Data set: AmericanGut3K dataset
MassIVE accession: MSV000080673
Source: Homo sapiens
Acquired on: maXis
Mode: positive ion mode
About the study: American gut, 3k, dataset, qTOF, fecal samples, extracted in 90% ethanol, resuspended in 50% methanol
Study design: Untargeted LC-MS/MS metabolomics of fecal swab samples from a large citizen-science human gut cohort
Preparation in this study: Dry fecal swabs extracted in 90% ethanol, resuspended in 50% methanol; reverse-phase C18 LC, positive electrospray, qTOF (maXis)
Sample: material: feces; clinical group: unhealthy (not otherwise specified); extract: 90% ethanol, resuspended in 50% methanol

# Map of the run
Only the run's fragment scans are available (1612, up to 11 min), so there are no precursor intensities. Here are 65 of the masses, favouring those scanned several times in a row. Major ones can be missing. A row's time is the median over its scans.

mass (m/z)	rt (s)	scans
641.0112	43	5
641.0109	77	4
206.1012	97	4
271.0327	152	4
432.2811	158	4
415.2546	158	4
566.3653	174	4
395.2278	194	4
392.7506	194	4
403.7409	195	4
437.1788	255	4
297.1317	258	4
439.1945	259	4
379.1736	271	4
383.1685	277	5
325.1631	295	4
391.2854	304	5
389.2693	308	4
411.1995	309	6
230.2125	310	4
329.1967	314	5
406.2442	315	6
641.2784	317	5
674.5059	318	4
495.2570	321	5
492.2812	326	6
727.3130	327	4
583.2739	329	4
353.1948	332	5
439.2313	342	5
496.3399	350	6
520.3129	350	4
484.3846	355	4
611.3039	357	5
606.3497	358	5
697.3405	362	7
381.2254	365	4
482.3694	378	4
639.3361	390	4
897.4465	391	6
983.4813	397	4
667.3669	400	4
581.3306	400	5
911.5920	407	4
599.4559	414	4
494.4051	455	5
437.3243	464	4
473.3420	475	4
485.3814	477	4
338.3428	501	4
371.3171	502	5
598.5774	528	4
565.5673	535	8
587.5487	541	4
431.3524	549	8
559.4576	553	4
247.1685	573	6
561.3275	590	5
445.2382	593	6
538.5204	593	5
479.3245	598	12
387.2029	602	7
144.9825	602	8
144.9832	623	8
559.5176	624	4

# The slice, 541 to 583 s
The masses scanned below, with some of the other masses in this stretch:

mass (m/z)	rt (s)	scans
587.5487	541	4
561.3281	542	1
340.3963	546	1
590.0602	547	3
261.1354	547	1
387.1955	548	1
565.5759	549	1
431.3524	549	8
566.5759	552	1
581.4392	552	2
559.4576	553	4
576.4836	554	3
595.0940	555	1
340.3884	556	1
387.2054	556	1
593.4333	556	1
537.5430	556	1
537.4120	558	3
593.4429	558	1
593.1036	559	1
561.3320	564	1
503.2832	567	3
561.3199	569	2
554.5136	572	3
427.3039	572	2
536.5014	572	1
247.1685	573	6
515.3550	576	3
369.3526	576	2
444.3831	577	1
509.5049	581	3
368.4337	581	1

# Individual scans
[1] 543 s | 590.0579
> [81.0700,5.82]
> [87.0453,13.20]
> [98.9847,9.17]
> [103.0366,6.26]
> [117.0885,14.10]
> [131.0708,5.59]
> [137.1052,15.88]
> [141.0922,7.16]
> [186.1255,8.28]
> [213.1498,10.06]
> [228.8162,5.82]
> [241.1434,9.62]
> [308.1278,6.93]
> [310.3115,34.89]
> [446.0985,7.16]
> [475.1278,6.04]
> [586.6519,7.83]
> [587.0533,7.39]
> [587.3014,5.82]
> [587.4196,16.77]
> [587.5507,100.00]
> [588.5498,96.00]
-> Low-mass fragments fit 131.0708 C6H11O3+, 81.0700 C6H9+. No formula scored well. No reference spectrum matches.

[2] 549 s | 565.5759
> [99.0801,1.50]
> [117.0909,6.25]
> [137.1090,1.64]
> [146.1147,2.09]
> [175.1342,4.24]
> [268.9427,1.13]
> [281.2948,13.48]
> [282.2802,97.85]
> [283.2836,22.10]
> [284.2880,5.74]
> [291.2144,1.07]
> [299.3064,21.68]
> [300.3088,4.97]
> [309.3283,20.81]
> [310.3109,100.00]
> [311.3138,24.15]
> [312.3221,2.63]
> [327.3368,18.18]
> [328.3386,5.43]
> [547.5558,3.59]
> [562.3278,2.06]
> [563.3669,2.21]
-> Tentative formulas, best first: C35H73N4O+, score 0.10. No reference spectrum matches.

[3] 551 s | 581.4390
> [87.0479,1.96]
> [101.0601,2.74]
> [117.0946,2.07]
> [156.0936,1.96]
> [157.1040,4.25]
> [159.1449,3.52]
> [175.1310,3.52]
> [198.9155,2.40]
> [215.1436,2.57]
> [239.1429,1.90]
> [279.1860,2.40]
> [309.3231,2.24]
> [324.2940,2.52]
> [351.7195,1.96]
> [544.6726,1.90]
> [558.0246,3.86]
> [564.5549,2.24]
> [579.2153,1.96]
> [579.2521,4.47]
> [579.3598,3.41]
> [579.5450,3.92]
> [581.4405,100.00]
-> Ion formula probably C32H62NaO7+. A better scan would help confirm this.

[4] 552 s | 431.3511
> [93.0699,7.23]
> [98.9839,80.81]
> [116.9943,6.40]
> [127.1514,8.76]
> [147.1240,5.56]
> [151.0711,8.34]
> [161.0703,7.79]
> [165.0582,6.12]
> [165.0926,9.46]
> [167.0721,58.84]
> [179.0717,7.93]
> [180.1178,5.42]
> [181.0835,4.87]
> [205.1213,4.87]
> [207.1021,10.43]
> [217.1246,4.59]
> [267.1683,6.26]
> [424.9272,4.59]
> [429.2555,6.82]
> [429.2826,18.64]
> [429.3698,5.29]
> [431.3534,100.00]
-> Ion formula probably C28H47O3+. Much of the strong signal is not assigned to this ion.

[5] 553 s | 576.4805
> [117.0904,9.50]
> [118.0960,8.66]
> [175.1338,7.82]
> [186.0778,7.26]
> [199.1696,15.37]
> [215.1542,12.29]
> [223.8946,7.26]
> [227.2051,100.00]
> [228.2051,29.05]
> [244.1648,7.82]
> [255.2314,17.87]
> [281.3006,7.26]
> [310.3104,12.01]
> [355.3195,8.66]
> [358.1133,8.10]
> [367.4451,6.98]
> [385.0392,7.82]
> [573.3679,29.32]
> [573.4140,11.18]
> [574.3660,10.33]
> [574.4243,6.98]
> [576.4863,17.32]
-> Ion formula probably C32H66NO7+. A better scan would help confirm this. Much of the strong signal is not assigned to this ion.

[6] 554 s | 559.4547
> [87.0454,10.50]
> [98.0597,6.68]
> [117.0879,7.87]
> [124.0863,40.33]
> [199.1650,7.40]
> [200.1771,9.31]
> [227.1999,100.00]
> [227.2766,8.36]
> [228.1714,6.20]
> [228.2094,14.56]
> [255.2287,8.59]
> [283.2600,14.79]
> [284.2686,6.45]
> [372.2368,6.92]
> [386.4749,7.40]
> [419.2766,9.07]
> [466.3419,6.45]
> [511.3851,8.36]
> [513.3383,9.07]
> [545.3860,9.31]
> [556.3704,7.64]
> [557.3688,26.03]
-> Ion formula C32H63O7+; adduct and structure open. A better scan would help confirm this. Estimated probability 0.91.
Peak formulas, by exact mass: 227.1999 = C14H27O2+
Ranked candidates for C32H62O7 [M+H]+: CCCCCCCCCCCC(=O)OCCOCCOCCOCCOC(=O)CCCCCCCCCCC (0.16); not listed (0.84)

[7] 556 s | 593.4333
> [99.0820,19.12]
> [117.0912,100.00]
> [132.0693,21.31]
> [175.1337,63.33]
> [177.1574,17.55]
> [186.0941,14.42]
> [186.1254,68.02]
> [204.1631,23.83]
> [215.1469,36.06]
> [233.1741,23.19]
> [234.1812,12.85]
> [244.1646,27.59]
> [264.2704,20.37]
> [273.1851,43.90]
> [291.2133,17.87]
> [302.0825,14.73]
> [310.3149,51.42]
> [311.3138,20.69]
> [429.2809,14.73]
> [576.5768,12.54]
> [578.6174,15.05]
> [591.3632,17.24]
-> Ion formula probably C30H61N2O9+. A better scan would help confirm this.

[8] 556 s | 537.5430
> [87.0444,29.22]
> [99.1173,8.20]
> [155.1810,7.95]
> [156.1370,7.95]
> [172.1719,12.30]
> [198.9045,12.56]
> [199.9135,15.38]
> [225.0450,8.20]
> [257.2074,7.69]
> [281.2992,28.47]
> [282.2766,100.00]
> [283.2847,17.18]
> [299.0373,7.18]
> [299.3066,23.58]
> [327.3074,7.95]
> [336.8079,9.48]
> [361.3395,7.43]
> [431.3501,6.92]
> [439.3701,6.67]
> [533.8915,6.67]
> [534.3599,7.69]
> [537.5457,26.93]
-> Low-mass fragments fit 99.1173 C7H15+, 87.0444 C4H7O2+. No formula scored well. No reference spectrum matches.

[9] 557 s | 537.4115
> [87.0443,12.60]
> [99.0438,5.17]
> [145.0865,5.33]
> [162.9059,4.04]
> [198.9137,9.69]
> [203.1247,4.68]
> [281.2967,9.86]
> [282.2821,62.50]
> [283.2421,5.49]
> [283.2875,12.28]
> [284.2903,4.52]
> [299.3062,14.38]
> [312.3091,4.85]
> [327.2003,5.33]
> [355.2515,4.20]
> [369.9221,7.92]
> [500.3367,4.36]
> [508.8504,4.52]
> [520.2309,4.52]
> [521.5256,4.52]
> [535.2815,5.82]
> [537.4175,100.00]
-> Low-mass fragments fit 145.0865 C7H13O3+, 87.0443 C4H7O2+. No formula scored well. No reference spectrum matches.

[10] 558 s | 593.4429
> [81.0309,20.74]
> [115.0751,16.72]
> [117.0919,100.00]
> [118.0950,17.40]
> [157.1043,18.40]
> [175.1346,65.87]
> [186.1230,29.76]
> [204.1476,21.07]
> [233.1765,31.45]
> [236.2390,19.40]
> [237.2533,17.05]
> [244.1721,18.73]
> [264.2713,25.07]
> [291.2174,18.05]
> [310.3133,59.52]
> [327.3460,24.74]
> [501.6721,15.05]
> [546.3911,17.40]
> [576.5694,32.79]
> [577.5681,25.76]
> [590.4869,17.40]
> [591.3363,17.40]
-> No formula scored well. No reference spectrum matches.

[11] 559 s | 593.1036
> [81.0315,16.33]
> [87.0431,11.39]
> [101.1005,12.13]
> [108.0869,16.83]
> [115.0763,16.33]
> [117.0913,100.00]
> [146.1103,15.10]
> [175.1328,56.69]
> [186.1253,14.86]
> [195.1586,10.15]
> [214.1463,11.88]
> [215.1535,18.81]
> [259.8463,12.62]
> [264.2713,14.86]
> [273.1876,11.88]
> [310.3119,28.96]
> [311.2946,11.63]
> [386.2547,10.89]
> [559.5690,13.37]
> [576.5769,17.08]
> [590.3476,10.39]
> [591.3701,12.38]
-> Low-mass fragments fit 117.0913 C6H13O2+, 87.0431 C4H7O2+. No formula scored well. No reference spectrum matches.

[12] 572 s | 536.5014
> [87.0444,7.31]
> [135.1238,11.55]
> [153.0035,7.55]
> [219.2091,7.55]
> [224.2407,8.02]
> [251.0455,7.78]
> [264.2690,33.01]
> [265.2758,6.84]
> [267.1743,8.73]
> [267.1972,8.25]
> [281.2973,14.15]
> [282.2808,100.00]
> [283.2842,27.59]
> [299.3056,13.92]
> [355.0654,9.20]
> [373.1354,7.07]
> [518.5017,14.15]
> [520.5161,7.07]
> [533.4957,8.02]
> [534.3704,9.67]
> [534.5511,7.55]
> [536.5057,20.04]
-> The fragments point to ceramide: Cer 18:1;O2/16:1, C34H65NO3, [M+H]+.
Peak formulas, by exact mass: 87.0444 = C4H7O2+; 219.2091 = C16H27+; 264.2690 = C18H34N+; 536.5057 = precursor

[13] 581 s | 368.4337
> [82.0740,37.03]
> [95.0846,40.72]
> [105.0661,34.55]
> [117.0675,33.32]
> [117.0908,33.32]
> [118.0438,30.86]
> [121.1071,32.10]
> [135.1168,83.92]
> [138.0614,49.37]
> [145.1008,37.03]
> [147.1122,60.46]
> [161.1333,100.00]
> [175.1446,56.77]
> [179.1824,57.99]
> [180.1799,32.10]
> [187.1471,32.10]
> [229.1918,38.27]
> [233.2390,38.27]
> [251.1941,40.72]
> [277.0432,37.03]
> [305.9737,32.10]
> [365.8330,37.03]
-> Low-mass fragments fit 147.1122 C6H15N2O2+, 145.1008 C11H13+, 135.1168 C10H15+, 95.0846 C7H11+. No formula scored well. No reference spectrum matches.

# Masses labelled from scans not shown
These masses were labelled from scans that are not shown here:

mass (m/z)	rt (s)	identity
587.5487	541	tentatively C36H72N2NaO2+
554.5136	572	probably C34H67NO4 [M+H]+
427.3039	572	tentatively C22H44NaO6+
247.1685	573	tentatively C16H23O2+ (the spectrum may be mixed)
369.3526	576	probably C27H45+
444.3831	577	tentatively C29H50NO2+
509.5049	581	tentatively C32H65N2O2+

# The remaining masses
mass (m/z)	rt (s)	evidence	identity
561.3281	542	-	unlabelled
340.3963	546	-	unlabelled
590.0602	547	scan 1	unlabelled
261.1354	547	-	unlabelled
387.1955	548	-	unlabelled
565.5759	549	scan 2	unlabelled
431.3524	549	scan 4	tentatively C28H47O3+ (the spectrum may be mixed)
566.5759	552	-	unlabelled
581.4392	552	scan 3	tentatively C32H62NaO7+
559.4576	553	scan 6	probably C32H63O7+
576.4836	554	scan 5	tentatively C32H66NO7+ (the spectrum may be mixed)
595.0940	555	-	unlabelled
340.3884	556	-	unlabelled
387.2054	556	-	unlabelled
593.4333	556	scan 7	tentatively C30H61N2O9+
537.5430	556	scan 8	unlabelled
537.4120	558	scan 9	unlabelled
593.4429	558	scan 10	unlabelled
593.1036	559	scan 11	unlabelled
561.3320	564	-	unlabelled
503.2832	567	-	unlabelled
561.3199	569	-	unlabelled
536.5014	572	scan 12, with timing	Cer 18:1;O2/16:1, C34H65NO3 [M+H]+, though it may just be [M+H-H2O]+ of the molecule that gives 554.5136 (C34H67NO4)
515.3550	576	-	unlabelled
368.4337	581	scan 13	unlabelled